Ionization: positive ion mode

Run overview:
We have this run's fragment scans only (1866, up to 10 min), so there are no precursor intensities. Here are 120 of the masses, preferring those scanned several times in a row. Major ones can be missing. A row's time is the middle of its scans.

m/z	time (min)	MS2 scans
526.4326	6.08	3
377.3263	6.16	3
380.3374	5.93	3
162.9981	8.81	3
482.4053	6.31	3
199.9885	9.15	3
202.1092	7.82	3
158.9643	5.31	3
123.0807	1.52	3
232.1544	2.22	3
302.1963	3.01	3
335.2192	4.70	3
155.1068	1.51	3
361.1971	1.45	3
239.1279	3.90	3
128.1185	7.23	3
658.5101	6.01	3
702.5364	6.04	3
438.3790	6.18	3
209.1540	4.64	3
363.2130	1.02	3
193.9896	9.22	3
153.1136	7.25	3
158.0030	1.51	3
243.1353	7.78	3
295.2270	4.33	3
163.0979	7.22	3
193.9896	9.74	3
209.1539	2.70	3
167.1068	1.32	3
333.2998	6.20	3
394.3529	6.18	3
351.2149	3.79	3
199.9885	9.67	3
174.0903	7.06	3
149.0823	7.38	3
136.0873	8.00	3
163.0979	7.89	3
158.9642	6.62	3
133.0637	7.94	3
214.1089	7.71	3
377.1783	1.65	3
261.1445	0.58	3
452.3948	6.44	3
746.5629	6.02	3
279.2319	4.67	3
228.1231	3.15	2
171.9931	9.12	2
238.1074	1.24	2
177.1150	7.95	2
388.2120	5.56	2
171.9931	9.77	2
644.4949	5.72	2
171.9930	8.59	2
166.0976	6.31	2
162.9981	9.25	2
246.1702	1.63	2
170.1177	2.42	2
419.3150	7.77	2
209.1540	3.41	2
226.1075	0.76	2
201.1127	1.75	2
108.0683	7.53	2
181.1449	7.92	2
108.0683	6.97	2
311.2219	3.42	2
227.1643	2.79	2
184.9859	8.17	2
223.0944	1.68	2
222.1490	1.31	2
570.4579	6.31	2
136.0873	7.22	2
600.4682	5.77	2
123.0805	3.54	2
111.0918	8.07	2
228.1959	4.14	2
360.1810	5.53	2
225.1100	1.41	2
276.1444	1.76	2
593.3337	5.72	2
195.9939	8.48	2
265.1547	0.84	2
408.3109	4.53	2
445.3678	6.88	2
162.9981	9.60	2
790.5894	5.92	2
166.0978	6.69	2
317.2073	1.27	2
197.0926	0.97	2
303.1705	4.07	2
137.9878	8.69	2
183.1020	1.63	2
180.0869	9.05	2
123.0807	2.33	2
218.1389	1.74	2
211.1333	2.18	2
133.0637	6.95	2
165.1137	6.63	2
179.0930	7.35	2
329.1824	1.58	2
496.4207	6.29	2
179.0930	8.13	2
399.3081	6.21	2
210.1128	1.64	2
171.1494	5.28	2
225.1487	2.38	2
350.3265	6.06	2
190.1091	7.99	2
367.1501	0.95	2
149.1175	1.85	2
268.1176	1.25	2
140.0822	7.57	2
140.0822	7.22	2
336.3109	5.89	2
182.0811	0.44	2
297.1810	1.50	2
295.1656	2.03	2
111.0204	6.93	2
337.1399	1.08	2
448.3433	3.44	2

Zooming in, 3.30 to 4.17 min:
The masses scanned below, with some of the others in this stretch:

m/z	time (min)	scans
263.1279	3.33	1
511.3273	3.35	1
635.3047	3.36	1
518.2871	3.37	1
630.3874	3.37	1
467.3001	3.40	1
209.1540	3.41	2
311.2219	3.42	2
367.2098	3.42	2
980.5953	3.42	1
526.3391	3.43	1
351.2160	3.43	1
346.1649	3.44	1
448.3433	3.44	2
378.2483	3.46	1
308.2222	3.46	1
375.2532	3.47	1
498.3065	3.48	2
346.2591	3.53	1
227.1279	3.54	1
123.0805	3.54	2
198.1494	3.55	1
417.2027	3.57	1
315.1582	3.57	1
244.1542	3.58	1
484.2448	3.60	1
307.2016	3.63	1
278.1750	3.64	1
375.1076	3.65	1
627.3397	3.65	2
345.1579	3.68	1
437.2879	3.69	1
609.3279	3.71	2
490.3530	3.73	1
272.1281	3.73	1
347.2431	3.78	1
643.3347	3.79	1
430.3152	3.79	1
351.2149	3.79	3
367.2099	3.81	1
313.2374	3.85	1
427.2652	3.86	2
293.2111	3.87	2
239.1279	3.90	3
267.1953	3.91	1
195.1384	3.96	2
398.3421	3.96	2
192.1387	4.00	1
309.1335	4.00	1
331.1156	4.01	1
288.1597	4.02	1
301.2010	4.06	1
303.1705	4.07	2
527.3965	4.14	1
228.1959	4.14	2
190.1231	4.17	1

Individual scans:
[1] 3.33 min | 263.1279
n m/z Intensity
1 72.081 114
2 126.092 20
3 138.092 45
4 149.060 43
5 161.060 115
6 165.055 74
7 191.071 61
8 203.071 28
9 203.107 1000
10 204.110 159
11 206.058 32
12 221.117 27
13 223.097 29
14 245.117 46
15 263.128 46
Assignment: The ion is C15H19O4+.
Annotated peaks: 263.128: precursor; 245.117: C15H17O3+ (loss of H2O); 203.107: C13H15O2+ (loss of C2H4O2); 191.071: C11H11O3+ (loss of C4H8O); 165.055: C9H9O3+ (loss of C6H10O); 161.060: C10H9O2+; 149.060: C9H9O2+

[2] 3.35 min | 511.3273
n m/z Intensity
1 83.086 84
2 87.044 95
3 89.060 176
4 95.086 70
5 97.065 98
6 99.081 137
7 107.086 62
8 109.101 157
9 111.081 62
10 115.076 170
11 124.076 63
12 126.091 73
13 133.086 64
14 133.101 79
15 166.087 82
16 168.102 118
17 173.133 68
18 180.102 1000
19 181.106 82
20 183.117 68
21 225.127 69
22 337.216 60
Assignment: By mass alone: 173.133 C13H17+, 168.102 C9H14NO2+, 166.087 C9H12NO2+, 133.101 C10H13+, 133.086 C6H13O3+, 126.091 C7H12NO+, 124.076 C7H10NO+, 115.076 C6H11O2+, 111.081 C7H11O+, 109.101 C8H13+, 107.086 C8H11+, 99.081 C6H11O+, 97.065 C6H9O+, 95.086 C7H11+, 89.060 C4H9O2+, 87.044 C4H7O2+, 83.086 C6H11+. No formula scored well. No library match.

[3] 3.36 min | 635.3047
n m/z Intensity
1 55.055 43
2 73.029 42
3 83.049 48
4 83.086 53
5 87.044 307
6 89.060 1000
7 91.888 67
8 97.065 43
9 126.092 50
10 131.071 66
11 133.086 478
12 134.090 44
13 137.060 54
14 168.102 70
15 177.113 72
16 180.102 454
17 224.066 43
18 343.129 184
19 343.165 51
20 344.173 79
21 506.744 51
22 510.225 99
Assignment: Best ion formula, uncertain: C34H43N4O8+.
Annotated peaks: 510.225: C27H32N3O7+; 343.165: C19H23N2O4+; 343.129: C18H19N2O5+; 224.066: C9H10N3O4+; 180.102: C10H14NO2+; 168.102: C9H14NO2+; 137.060: C8H9O2+; 131.071: C6H11O3+; 126.092: C7H12NO+; 97.065: C6H9O+; 87.044: C4H7O2+; 83.086: C6H11+; 83.049: C5H7O+; 73.029: C3H5O2+; 55.055: C4H7+

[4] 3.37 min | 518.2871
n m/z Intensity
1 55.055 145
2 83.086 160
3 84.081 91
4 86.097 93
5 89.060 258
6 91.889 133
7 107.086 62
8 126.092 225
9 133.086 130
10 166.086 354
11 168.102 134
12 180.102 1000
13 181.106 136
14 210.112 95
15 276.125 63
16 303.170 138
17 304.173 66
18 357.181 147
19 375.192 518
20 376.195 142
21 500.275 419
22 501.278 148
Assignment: By mass alone: 168.102 C9H14NO2+, 133.086 C6H13O3+, 126.092 C7H12NO+, 107.086 C8H11+, 89.060 C4H9O2+, 86.097 C5H12N+, 84.081 C5H10N+, 83.086 C6H11+, 55.055 C4H7+. Formula candidates: C27H40N3O7+ 0.41. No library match.

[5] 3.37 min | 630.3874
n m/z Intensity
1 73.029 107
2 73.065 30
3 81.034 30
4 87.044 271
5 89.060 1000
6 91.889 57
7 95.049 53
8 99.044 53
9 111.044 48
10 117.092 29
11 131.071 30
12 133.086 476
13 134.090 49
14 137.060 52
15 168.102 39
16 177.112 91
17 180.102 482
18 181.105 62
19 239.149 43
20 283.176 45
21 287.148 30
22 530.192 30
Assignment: By mass alone: 137.060 C8H9O2+, 133.086 C6H13O3+, 99.044 C5H7O2+, 95.049 C6H7O+, 89.060 C4H9O2+, 87.044 C4H7O2+, 73.029 C3H5O2+. Formula candidates: C32H56NO11+ 0.11. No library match.

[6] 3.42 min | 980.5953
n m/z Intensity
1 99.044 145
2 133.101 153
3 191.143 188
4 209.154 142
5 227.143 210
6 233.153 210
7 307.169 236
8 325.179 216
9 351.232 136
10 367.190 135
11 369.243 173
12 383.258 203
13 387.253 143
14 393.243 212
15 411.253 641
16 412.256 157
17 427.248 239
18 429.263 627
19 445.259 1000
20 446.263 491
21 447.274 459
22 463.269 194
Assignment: By mass alone: 133.101 C10H13+, 99.044 C5H7O2+. No formula scored well. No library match.

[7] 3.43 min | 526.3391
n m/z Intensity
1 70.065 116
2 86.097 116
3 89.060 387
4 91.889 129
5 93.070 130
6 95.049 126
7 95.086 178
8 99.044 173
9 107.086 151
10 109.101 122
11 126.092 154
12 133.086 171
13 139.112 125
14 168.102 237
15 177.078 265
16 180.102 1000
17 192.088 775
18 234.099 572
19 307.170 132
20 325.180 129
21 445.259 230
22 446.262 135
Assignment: By mass alone: 139.112 C9H15O+, 133.086 C6H13O3+, 126.092 C7H12NO+, 109.101 C8H13+, 107.086 C8H11+, 99.044 C5H7O2+, 95.086 C7H11+, 95.049 C6H7O+, 93.070 C7H9+, 89.060 C4H9O2+, 86.097 C5H12N+, 70.065 C4H8N+. No formula scored well. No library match.

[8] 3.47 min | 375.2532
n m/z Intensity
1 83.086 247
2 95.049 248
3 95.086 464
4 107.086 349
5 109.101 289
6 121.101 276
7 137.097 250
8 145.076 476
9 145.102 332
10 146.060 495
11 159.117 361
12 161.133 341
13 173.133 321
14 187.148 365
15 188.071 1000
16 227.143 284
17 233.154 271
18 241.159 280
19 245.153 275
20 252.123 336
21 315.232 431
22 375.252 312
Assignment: The ion is C23H35O4+.
Annotated peaks: 375.252: precursor; 315.232: C21H31O2+ (loss of C2H4O2); 245.153: C16H21O2+; 241.159: C17H21O+; 233.154: C15H21O2+; 227.143: C16H19O+; 187.148: C14H19+; 173.133: C13H17+; 161.133: C12H17+; 159.117: C12H15+; 145.102: C11H13+; 137.097: C9H13O+; 121.101: C9H13+; 109.101: C8H13+; 107.086: C8H11+; 95.086: C7H11+; 95.049: C6H7O+; 83.086: C6H11+
Possible structures for C23H34O4 [M+H]+ (probability): Rostafuroxin, CC12CCC(O)CC1CCC1C2CCC2(C)C(O)(c3ccoc3)CCC12O, p=14%; none of these, p=86%

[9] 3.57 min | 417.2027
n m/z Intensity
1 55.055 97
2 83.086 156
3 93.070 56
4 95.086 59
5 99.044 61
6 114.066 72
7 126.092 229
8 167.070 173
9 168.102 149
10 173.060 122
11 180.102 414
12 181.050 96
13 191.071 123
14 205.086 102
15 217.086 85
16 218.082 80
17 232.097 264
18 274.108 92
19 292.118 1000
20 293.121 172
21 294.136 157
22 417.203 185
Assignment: Best ion formula, uncertain: C22H29N2O6+. This scan alone may not settle the call.
Annotated peaks: 417.203: precursor; 294.136: C18H18N2O2+•; 292.118: C15H18NO5+; 274.108: C15H16NO4+; 232.097: C13H14NO3+; 218.082: C12H12NO3+; 217.086: C13H13O3+; 205.086: C12H13O3+; 191.071: C11H11O3+; 181.050: C9H9O4+; 180.102: C10H14NO2+; 173.060: C11H9O2+; 168.102: C9H14NO2+; 167.070: C9H11O3+; 126.092: C7H12NO+; 99.044: C5H7O2+; 95.086: C7H11+; 93.070: C7H9+; 83.086: C6H11+; 55.055: C4H7+

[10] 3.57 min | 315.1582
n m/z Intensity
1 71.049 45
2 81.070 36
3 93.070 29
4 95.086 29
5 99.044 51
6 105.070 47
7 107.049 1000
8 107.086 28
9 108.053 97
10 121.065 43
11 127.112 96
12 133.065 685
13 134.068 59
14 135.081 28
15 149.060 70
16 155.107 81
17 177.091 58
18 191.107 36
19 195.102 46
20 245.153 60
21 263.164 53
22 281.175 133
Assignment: Level 3: C19H22O4 | [M+H]+ | Platyphyllonol or isomer | O=C(CCc1ccc(O)cc1)CC(O)CCc1ccc(O)cc1. Belongs to Phenylpropanoids and polyketides > Diarylheptanoids.
Annotated peaks: 135.081: C9H11O+; 133.065: C9H9O+; 121.065: C8H9O+; 107.049: C7H7O+; 105.070: C8H9+

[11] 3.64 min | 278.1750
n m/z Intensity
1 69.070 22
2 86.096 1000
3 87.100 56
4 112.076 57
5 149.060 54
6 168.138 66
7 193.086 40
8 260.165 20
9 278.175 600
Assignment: The ion is C16H24NO3+. Class: Piperidines.
Annotated peaks: 278.175: precursor; 193.086: C11H13O3+ (loss of C5H11N); 168.138: C10H18NO+; 149.060: C9H9O2+; 112.076: C6H10NO+; 86.096: C5H12N+

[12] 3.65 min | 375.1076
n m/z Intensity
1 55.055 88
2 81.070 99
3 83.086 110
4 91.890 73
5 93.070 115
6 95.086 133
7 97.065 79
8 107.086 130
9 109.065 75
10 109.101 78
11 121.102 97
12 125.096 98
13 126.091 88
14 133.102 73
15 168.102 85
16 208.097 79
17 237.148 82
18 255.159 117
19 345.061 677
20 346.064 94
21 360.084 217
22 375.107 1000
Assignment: Best ion formula, uncertain: C19H19O8+. Class: Flavonoids.
Annotated peaks: 375.107: precursor; 360.084: C18H16O8+•; 345.061: C17H13O8+ (loss of C2H6); 133.102: C10H13+; 125.096: C8H13O+; 121.102: C9H13+; 109.101: C8H13+; 109.065: C7H9O+; 107.086: C8H11+; 97.065: C6H9O+; 95.086: C7H11+; 93.070: C7H9+; 83.086: C6H11+; 81.070: C6H9+; 55.055: C4H7+
Possible structures for C19H18O8 [M+H]+ (probability): Ternatin, COc1cc(-c2oc3c(OC)c(OC)cc(O)c3c(=O)c2OC)ccc1O, p=9%; 8-Methoxycirsilineol, COc1cc(-c2cc(=O)c3c(O)c(OC)c(OC)c(OC)c3o2)ccc1O, p=3%; Calycopterin, COc1c(OC)c(O)c2c(=O)c(OC)c(-c3ccc(O)cc3)oc2c1OC, p=3%; none of these, p=85%

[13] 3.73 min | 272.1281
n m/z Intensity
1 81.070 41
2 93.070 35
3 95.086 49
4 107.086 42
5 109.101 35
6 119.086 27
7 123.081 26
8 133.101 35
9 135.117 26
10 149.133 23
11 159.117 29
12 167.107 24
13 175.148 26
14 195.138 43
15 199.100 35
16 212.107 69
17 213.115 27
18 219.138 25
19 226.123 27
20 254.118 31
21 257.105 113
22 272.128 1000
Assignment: C16H18NO3+; most likely C16H17NO3 as [M+H]+. No structure assigned.
Annotated peaks: 272.128: precursor; 257.105: C15H15NO3+•; 254.118: C16H16NO2+ (loss of H2O); 226.123: C15H16NO+ (loss of CH2O2); 213.115: C14H15NO+•; 212.107: C14H14NO+ (loss of C2H4O2); 199.100: C13H13NO+•; 167.107: C10H15O2+; 159.117: C12H15+; 135.117: C10H15+; 133.101: C10H13+; 123.081: C8H11O+; 119.086: C9H11+; 109.101: C8H13+; 107.086: C8H11+; 95.086: C7H11+; 93.070: C7H9+; 81.070: C6H9+

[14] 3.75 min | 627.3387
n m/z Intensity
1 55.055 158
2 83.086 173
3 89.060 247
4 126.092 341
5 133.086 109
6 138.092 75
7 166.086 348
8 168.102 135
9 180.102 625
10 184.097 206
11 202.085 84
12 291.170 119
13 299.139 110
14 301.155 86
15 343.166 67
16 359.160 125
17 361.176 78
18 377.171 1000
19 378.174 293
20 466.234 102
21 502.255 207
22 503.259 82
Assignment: C33H47N4O8+; most likely C33H46N4O8 as [M+H]+. No structure assigned. Class: Tetrapyrroles and derivatives.
Annotated peaks: 502.255: C26H36N3O7+; 466.234: C26H32N3O5+; 377.171: C19H25N2O6+; 361.176: C19H25N2O5+; 359.160: C19H23N2O5+; 343.166: C19H23N2O4+; 301.155: C17H21N2O3+; 299.139: C17H19N2O3+; 291.170: C16H23N2O3+; 184.097: C9H14NO3+; 180.102: C10H14NO2+; 168.102: C9H14NO2+; 166.086: C9H12NO2+; 138.092: C8H12NO+; 126.092: C7H12NO+; 83.086: C6H11+; 55.055: C4H7+

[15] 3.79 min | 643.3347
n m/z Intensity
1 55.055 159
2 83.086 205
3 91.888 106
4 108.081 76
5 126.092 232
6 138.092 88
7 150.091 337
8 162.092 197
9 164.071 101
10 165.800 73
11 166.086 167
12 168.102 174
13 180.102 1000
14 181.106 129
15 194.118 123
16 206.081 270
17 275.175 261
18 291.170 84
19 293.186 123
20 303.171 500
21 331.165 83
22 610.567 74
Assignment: By mass alone: 150.091 C9H12NO+, 138.092 C8H12NO+, 126.092 C7H12NO+, 108.081 C7H10N+, 83.086 C6H11+, 55.055 C4H7+. No formula scored well. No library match.

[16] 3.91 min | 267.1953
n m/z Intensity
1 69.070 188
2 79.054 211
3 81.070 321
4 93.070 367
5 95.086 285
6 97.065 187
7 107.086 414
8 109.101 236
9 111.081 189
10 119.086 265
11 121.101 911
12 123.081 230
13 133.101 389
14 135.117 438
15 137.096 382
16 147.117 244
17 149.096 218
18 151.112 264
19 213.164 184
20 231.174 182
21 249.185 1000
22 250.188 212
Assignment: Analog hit: FA 18:2;O3 | [M+H-H2O]+ | delta -44.0262 | -C2H4O. Ion formula C16H27O3+. The link is tentative.
Annotated peaks: 249.185: C16H25O2+ (loss of H2O); 231.174: C16H23O+ (loss of 2 H2O); 213.164: C16H21+ (loss of 3 H2O); 151.112: C10H15O+; 149.096: C10H13O+; 147.117: C11H15+; 137.096: C9H13O+; 135.117: C10H15+; 133.101: C10H13+; 123.081: C8H11O+; 121.101: C9H13+; 119.086: C9H11+; 111.081: C7H11O+; 109.101: C8H13+; 107.086: C8H11+; 97.065: C6H9O+; 95.086: C7H11+; 93.070: C7H9+; 81.070: C6H9+; 79.054: C6H7+; 69.070: C5H9+

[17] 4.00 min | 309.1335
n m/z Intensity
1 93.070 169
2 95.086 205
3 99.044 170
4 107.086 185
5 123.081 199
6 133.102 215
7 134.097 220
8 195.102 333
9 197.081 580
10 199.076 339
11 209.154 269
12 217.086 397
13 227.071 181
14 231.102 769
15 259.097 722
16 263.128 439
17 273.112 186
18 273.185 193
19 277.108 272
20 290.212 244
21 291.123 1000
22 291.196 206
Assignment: C16H21O6+; most likely C16H20O6 as [M+H]+. No structure assigned.
Annotated peaks: 291.123: C16H19O5+ (loss of H2O); 277.108: C15H17O5+ (loss of CH4O); 273.112: C16H17O4+ (loss of 2 H2O); 263.128: C15H19O4+ (loss of CH2O2); 259.097: C15H15O4+; 231.102: C14H15O3+ (loss of C2H6O3); 227.071: C14H11O3+; 217.086: C13H13O3+ (loss of C3H8O3); 209.154: C13H21O2+ (loss of C3O4); 199.076: C13H11O2+; 197.081: C10H13O4+; 195.102: C11H15O3+; 133.102: C10H13+; 123.081: C8H11O+; 107.086: C8H11+; 99.044: C5H7O2+; 95.086: C7H11+; 93.070: C7H9+
Possible structures for C16H20O6 [M+H]+ (probability): COC1=C(OC)C(=O)C(CC=C(C)CCC(=O)O)=C(C)C1=O, p=10%; COC1=C(OC)C(=O)C(CCC2(C)CCC(=O)O2)=C(C)C1=O, p=7%; COCC12C(=O)C(OC)=CC(=O)C1CC=C(C)C2CC(=O)O, p=5%; none of these, p=78%

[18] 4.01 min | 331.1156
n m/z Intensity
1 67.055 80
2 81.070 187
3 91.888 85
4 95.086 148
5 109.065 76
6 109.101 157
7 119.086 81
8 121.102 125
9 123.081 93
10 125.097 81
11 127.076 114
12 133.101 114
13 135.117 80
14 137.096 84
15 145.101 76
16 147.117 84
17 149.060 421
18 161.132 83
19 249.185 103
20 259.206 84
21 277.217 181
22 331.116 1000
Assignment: Comes out with scan 17, and together they fit one molecule, C16H20O6, as [M+H]+ there and [M+Na]+ here. That would make the ion C16H20NaO6+.
Annotated peaks: 331.116: precursor; 161.132: C12H17+; 149.060: C9H9O2+; 147.117: C11H15+; 145.101: C11H13+; 137.096: C9H13O+; 135.117: C10H15+; 133.101: C10H13+; 127.076: C7H11O2+; 125.097: C8H13O+; 123.081: C8H11O+; 121.102: C9H13+; 119.086: C9H11+; 109.101: C8H13+; 109.065: C7H9O+; 95.086: C7H11+; 81.070: C6H9+; 67.055: C5H7+

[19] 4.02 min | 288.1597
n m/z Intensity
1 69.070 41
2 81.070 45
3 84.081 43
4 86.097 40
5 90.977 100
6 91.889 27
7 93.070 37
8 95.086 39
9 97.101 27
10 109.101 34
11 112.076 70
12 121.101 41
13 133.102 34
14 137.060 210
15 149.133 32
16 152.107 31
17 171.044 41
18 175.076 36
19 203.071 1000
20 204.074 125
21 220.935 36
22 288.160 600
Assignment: The ion is C17H22NO3+.
Annotated peaks: 288.160: precursor; 203.071: C12H11O3+ (loss of C5H11N); 171.044: C11H7O2+; 137.060: C8H9O2+; 121.101: C9H13+; 112.076: C6H10NO+; 84.081: C5H10N+; 81.070: C6H9+; 69.070: C5H9+

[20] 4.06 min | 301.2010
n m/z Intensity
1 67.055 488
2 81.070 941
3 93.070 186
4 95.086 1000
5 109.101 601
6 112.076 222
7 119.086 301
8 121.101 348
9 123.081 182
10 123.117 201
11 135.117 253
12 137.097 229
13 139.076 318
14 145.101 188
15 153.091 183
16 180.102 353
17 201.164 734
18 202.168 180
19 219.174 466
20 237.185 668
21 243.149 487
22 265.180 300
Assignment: C16H29O5+; most likely C16H28O5 as [M+H]+. No structure assigned.
Annotated peaks: 265.180: C16H25O3+ (loss of 2 H2O); 237.185: C15H25O2+ (loss of CH2O2 + H2O); 219.174: C15H23O+; 201.164: C15H21+; 153.091: C9H13O2+; 145.101: C11H13+; 139.076: C8H11O2+; 137.097: C9H13O+; 135.117: C10H15+; 123.117: C9H15+; 123.081: C8H11O+; 121.101: C9H13+; 119.086: C9H11+; 109.101: C8H13+; 95.086: C7H11+; 93.070: C7H9+; 81.070: C6H9+; 67.055: C5H7+
Possible structures for C16H28O5 [M+H]+ (probability): O=C(O)CCCCCCCC(=O)CCCCCCC(=O)O (in silico), p=11%; none of these, p=89%

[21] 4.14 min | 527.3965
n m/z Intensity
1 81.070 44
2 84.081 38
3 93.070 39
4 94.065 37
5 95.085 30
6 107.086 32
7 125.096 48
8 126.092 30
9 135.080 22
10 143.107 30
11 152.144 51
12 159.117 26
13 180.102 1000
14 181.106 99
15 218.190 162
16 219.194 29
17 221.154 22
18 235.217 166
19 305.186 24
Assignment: By mass alone: 152.144 C10H18N+. Formula candidates: C31H51N4O3+ 0.12. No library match.

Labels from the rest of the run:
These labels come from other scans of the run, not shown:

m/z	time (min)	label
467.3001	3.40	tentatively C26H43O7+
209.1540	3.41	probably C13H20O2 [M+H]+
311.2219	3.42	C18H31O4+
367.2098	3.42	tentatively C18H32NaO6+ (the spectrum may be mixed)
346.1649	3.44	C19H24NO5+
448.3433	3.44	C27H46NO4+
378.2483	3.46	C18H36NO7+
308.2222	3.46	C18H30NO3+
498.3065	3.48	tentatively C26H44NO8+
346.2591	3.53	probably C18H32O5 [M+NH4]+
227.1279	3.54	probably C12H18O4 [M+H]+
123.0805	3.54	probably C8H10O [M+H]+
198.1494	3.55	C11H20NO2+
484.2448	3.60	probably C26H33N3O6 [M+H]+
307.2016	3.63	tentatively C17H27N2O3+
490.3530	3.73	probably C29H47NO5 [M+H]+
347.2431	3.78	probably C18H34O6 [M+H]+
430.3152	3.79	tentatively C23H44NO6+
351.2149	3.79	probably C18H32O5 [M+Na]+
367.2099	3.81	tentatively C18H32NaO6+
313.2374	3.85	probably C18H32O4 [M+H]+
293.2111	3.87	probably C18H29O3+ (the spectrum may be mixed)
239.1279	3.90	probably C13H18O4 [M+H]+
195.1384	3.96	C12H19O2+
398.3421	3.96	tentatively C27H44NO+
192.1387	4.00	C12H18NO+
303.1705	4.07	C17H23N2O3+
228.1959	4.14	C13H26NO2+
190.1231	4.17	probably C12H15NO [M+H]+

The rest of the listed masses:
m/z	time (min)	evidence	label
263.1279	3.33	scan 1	C15H19O4+
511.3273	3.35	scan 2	unassigned
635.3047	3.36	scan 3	tentatively C34H43N4O8+
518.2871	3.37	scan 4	unassigned
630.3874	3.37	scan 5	unassigned
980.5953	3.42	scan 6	unassigned
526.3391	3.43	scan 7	unassigned
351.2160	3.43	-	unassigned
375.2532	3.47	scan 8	C23H35O4+
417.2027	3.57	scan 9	tentatively C22H29N2O6+
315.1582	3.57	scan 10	tentatively Platyphyllonol or an isomer, C19H22O4 [M+H]+
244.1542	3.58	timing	probably [M+NH4]+ of the molecule that gives 227.1279 (C12H18O4)
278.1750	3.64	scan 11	C16H24NO3+
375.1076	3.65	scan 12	tentatively C19H19O8+
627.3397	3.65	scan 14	probably C33H46N4O8 [M+H]+
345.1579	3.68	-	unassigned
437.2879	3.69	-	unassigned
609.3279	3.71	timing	probably [M+H-H2O]+ of the molecule that gives 627.3397 (C33H46N4O8)
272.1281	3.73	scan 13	probably C16H17NO3 [M+H]+
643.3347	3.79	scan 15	unassigned
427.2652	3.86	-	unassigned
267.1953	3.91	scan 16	C16H27O3+
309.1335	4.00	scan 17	probably C16H20O6 [M+H]+
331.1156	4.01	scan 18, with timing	probably [M+Na]+ of the molecule that gives 309.1335 (C16H20O6)
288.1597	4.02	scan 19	C17H22NO3+
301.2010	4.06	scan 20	probably C16H28O5 [M+H]+
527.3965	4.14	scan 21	unassigned

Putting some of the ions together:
- At 3.54 min, 2 masses probably come from one molecule, C12H18O4: 227.1279 [M+H]+ and 244.1542 [M+NH4]+.
- At 3.65 min, 2 masses probably come from one molecule, C33H46N4O8: 627.3397 [M+H]+ and 609.3279 [M+H-H2O]+.
- At 4.00 min, 2 masses probably come from one molecule, C16H20O6: 309.1335 [M+H]+ and 331.1156 [M+Na]+.